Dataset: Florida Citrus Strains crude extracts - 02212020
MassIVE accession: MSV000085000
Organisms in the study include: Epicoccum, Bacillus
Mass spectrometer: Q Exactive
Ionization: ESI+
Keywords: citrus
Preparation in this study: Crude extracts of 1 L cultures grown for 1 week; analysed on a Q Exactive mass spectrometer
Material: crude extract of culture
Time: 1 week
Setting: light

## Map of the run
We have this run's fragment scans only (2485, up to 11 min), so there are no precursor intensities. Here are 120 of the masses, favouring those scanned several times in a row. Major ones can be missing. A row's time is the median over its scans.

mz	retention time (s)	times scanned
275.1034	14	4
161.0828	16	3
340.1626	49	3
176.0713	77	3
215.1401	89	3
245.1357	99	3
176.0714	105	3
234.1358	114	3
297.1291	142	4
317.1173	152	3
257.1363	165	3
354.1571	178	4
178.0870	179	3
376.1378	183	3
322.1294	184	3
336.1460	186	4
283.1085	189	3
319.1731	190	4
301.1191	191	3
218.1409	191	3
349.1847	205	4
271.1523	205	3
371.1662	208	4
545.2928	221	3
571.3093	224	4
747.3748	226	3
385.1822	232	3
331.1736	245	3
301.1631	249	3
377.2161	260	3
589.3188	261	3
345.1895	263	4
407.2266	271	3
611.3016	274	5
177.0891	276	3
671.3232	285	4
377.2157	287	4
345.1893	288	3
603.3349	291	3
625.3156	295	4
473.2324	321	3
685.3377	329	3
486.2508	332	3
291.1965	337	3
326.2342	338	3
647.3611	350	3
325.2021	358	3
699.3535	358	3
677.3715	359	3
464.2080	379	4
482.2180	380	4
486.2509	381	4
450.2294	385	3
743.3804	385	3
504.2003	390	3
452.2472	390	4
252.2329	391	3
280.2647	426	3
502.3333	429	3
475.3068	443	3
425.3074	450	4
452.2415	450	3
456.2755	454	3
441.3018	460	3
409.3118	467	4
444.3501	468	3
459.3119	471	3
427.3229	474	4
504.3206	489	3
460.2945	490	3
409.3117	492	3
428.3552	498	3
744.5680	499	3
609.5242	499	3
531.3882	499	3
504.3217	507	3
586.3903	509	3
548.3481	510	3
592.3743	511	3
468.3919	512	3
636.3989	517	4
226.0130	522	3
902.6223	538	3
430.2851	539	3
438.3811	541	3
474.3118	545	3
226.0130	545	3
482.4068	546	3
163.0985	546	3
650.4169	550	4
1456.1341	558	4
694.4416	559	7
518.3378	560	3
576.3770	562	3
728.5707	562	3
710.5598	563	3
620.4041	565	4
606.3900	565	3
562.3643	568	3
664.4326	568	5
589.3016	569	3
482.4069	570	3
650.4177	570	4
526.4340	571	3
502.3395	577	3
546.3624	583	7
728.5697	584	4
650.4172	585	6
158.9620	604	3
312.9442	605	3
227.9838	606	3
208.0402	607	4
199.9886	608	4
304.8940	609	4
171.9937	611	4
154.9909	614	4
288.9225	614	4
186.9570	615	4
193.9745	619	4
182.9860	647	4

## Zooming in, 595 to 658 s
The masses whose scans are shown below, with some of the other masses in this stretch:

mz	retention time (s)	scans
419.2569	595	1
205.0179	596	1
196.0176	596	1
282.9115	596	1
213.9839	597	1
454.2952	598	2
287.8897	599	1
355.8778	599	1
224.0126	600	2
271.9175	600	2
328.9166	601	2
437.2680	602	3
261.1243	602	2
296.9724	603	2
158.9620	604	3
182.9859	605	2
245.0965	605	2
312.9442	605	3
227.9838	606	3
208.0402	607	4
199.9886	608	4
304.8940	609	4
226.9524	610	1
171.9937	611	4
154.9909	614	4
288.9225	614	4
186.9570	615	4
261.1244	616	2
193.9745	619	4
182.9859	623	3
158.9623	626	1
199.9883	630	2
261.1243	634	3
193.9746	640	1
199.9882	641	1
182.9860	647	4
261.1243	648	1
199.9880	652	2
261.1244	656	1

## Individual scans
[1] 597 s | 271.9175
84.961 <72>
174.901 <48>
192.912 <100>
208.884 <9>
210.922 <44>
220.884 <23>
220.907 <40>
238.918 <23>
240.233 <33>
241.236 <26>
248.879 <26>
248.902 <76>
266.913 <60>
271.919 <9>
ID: Reads as inorganic or metal-containing ion.

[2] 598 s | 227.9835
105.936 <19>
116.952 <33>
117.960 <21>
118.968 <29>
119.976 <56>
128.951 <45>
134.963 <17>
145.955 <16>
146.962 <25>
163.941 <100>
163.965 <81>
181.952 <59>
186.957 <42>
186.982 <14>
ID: Reads as inorganic or metal-containing ion.

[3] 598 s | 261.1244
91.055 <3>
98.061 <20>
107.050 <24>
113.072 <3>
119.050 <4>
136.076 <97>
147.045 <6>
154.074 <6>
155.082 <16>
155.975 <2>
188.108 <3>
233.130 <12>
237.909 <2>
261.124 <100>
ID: C14H16N2O3, [M+H]+: cyclo(tyrosyl-prolyl) or an isomer (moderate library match). O=C1NC(Cc2ccc(O)cc2)C(=O)N2CCCC12. (Carboxylic acids and derivatives).
Peaks: 261.124: C14H17N2O3+ precursor; 233.130: C13H17N2O2+ (loss of CO); 188.108: C12H14NO+ (loss of C2H3NO2); 155.082: C7H11N2O2+; 147.045: C9H7O2+; 136.076: C8H10NO+; 119.050: C8H7O+; 113.072: C5H9N2O+; 107.050: C7H7O+; 98.061: C5H8NO+

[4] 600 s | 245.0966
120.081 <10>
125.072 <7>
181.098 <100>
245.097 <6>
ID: Likely formula C10H16N2O3S ([M+H]+, ion C10H17N2O3S+). Likely class: Carboxylic acids and derivatives.
Chance of each structure for C10H16N2O3S [M+H]+: Cyclo(L-Pro-OMet), C[S+]([O-])CCC1NC(=O)C2CCCN2C1=O (41%); something else (59%)
Peaks: 245.097: C10H17N2O3S+ precursor; 181.098: C9H13N2O2+ (loss of CH4OS); 125.072: C6H9N2O+; 120.081: C8H10N+

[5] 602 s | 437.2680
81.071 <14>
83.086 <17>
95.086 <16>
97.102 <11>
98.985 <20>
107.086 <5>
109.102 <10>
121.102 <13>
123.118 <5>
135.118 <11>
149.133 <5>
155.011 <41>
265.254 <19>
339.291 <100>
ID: Lipid LPA 18:1 (C21H41O7P, [M+H]+), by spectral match. (lysophosphatidic acid).
Peaks: 339.291: C21H39O3+ (loss of H3PO4); 265.254: C18H33O+; 155.011: C3H8O5P+; 149.133: C11H17+; 135.118: C10H15+; 123.118: C9H15+; 121.102: C9H13+; 109.102: C8H13+; 107.086: C8H11+; 98.985: H4O4P+; 97.102: C7H13+; 95.086: C7H11+; 83.086: C6H11+; 81.071: C6H9+

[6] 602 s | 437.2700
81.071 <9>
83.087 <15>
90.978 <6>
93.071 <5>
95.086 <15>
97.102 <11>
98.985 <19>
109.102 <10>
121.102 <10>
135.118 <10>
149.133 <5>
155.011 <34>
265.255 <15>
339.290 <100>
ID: [M+H]+ of LPA 18:1, C21H41O7P; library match, given at the level the spectrum supports. Compound class: lysophosphatidic acid.
Peaks: 339.290: C21H39O3+ (loss of H3PO4); 265.255: C18H33O+; 155.011: C3H8O5P+; 149.133: C11H17+; 135.118: C10H15+; 121.102: C9H13+; 109.102: C8H13+; 98.985: H4O4P+; 97.102: C7H13+; 95.086: C7H11+; 93.071: C7H9+; 83.087: C6H11+; 81.071: C6H9+

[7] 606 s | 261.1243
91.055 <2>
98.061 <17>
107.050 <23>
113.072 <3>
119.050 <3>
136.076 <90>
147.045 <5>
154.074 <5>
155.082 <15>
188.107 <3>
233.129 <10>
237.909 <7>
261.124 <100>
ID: [M+H]+ of C14H16N2O3. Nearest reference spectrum cyclo(tyrosyl-prolyl), Oc1ccc(CC2NC(=O)C3CCCN3C2=O)cc1; the fit is partial, so an isomer is as likely. (Carboxylic acids and derivatives).
Peaks: 261.124: C14H17N2O3+ precursor; 233.129: C13H17N2O2+ (loss of CO); 188.107: C12H14NO+ (loss of C2H3NO2); 155.082: C7H11N2O2+; 147.045: C9H7O2+; 136.076: C8H10NO+; 119.050: C8H7O+; 113.072: C5H9N2O+; 107.050: C7H7O+; 98.061: C5H8NO+

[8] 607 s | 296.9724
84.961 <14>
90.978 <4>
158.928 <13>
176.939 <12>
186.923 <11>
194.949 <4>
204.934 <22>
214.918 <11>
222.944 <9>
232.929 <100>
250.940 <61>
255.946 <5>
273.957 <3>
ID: Reads as inorganic or metal-containing ion.

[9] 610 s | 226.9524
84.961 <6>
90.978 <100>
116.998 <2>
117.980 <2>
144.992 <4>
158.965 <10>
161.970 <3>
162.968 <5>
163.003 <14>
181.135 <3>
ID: Reads as salt cluster ion.

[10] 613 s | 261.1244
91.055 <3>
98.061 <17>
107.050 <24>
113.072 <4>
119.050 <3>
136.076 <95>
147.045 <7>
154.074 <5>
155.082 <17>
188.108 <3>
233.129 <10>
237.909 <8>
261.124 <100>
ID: Level 3: C14H16N2O3 | [M+H]+ | cyclo(tyrosyl-prolyl) or isomer | O=C1NC(Cc2ccc(O)cc2)C(=O)N2CCCC12. Compound class: Organic acids and derivatives / Carboxylic acids and derivatives.
Peaks: 261.124: C14H17N2O3+ precursor; 233.129: C13H17N2O2+ (loss of CO); 188.108: C12H14NO+ (loss of C2H3NO2); 155.082: C7H11N2O2+; 147.045: C9H7O2+; 136.076: C8H10NO+; 119.050: C8H7O+; 113.072: C5H9N2O+; 107.050: C7H7O+; 98.061: C5H8NO+

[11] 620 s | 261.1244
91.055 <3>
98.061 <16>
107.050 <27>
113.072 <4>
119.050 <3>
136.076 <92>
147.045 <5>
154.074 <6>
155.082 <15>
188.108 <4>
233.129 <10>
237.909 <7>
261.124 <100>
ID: Tentative: cyclo(tyrosyl-prolyl) (C14H16N2O3, [M+H]+), O=C1NC(Cc2ccc(O)cc2)C(=O)N2CCCC12, or a close isomer. Compound class: Organic acids and derivatives / Carboxylic acids and derivatives.
Peaks: 261.124: C14H17N2O3+ precursor; 233.129: C13H17N2O2+ (loss of CO); 188.108: C12H14NO+ (loss of C2H3NO2); 155.082: C7H11N2O2+; 147.045: C9H7O2+; 136.076: C8H10NO+; 119.050: C8H7O+; 113.072: C5H9N2O+; 107.050: C7H7O+; 98.061: C5H8NO+

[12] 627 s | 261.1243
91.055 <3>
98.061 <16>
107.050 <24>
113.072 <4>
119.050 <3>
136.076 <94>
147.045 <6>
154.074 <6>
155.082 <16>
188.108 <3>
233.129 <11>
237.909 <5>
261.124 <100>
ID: [M+H]+ of C14H16N2O3. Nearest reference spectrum cyclo(tyrosyl-prolyl), C1CC2C(=O)NC(Cc3ccc(O)cc3)C(=O)N2C1; the fit is partial, so an isomer is as likely. (Organic acids and derivatives / Carboxylic acids and derivatives).
Peaks: 261.124: C14H17N2O3+ precursor; 233.129: C13H17N2O2+ (loss of CO); 188.108: C12H14NO+ (loss of C2H3NO2); 155.082: C7H11N2O2+; 147.045: C9H7O2+; 136.076: C8H10NO+; 119.050: C8H7O+; 113.072: C5H9N2O+; 107.050: C7H7O+; 98.061: C5H8NO+

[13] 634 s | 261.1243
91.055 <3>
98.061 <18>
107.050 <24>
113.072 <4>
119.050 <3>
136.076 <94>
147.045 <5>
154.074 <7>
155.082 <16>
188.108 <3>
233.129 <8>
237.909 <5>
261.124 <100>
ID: cyclo(tyrosyl-prolyl), C14H16N2O3, [M+H]+, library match (level 2). SMILES O=C1NC(Cc2ccc(O)cc2)C(=O)N2CCCC12. Compound class: Organic acids and derivatives / Carboxylic acids and derivatives.
Peaks: 261.124: C14H17N2O3+ precursor; 233.129: C13H17N2O2+ (loss of CO); 188.108: C12H14NO+ (loss of C2H3NO2); 155.082: C7H11N2O2+ (piece *C1NC(=O)C2CCCN2C1=O); 147.045: C9H7O2+; 136.076: C8H10NO+ tyrosine immonium; 119.050: C8H7O+; 113.072: C5H9N2O+; 107.050: C7H7O+ hydroxybenzyl; 98.061: C5H8NO+

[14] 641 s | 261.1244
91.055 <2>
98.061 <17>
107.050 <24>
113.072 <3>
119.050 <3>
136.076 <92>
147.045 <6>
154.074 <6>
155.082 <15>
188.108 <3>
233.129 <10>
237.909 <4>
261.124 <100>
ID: [M+H]+ of cyclo(tyrosyl-prolyl) (C14H16N2O3); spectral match. O=C1NC(Cc2ccc(O)cc2)C(=O)N2CCCC12. Class: Organic acids and derivatives / Carboxylic acids and derivatives.
Peaks: 261.124: C14H17N2O3+ precursor; 233.129: C13H17N2O2+ (loss of CO); 188.108: C12H14NO+ (loss of C2H3NO2); 155.082: C7H11N2O2+ (piece *C1NC(=O)C2CCCN2C1=O); 147.045: C9H7O2+; 136.076: C8H10NO+ tyrosine immonium; 119.050: C8H7O+; 113.072: C5H9N2O+; 107.050: C7H7O+ hydroxybenzyl; 98.061: C5H8NO+

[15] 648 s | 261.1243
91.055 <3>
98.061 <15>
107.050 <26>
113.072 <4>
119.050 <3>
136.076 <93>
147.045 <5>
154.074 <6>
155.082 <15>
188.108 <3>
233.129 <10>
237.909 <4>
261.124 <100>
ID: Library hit: cyclo(tyrosyl-prolyl); C14H16N2O3; [M+H]+; c1cc(CC2NC(=O)C3CCCN3C2=O)ccc1O. Belongs to Carboxylic acids and derivatives.
Peaks: 261.124: C14H17N2O3+ precursor; 233.129: C13H17N2O2+ (loss of CO); 188.108: C12H14NO+ (loss of C2H3NO2); 155.082: C7H11N2O2+ (piece *C1NC(=O)C2CCCN2C1=O); 147.045: C9H7O2+; 136.076: C8H10NO+ tyrosine immonium; 119.050: C8H7O+; 113.072: C5H9N2O+; 107.050: C7H7O+ hydroxybenzyl; 98.061: C5H8NO+

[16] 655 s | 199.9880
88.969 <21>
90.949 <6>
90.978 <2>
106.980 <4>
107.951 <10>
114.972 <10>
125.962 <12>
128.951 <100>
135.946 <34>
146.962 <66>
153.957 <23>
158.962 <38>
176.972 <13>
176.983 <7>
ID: Reads as inorganic or metal-containing ion.

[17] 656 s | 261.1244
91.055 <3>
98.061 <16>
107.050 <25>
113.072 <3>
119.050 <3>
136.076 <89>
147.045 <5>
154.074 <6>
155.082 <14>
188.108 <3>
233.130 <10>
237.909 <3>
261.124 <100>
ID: C14H16N2O3, seen as [M+H]+. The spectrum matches cyclo(tyrosyl-prolyl), O=C1NC(Cc2ccc(O)cc2)C(=O)N2CCCC12 (MSI level 2). Class: Organic acids and derivatives / Carboxylic acids and derivatives.
Peaks: 261.124: C14H17N2O3+ precursor; 233.130: C13H17N2O2+ (loss of CO); 188.108: C12H14NO+ (loss of C2H3NO2); 155.082: C7H11N2O2+ (piece *C1NC(=O)C2CCCN2C1=O); 147.045: C9H7O2+; 136.076: C8H10NO+ tyrosine immonium; 119.050: C8H7O+; 113.072: C5H9N2O+; 107.050: C7H7O+ hydroxybenzyl; 98.061: C5H8NO+

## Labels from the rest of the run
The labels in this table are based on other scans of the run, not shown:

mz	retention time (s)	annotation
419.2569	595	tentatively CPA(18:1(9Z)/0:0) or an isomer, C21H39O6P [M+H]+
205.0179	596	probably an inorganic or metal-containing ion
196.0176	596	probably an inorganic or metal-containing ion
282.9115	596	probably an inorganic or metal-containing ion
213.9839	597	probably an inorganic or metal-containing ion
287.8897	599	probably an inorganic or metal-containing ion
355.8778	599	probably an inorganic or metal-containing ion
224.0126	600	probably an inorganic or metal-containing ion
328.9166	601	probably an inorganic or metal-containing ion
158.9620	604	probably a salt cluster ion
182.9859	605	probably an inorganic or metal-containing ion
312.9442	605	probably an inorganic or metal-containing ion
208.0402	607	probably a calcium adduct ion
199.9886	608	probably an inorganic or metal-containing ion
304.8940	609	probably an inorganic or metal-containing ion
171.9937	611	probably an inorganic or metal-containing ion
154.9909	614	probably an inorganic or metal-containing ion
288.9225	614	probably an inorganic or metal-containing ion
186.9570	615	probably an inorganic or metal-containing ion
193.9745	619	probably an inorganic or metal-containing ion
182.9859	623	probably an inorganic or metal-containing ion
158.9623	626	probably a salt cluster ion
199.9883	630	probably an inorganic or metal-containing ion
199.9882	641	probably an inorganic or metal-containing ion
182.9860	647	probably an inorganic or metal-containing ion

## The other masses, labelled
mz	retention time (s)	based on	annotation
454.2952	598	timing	probably [M+NH4]+ of the molecule that gives 437.2680 (putatively LPA 18:1)
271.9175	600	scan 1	probably an inorganic or metal-containing ion
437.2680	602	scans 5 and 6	putatively LPA 18:1, C21H41O7P [M+H]+
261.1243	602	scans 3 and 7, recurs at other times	tentatively cyclo(tyrosyl-prolyl) or an isomer, C14H16N2O3 [M+H]+ (perhaps background, or a peak's tail)
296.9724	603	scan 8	probably an inorganic or metal-containing ion
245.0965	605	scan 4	probably C10H16N2O3S [M+H]+
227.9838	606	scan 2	probably an inorganic or metal-containing ion
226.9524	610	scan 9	probably a salt cluster ion
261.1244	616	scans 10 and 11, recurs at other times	tentatively cyclo(tyrosyl-prolyl) or an isomer, C14H16N2O3 [M+H]+ (perhaps background, or a peak's tail)
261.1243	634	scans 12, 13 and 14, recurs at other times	putatively cyclo(tyrosyl-prolyl), C14H16N2O3 [M+H]+ (perhaps background, or a peak's tail)
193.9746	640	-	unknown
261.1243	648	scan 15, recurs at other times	putatively cyclo(tyrosyl-prolyl), C14H16N2O3 [M+H]+ (perhaps background, or a peak's tail)
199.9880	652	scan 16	probably an inorganic or metal-containing ion
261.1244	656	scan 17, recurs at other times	putatively cyclo(tyrosyl-prolyl), C14H16N2O3 [M+H]+ (perhaps background, or a peak's tail)

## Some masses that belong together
- At 602 s, 2 masses probably come from one molecule, putatively LPA 18:1 (C21H41O7P): 437.2680 [M+H]+ and 454.2952 [M+NH4]+.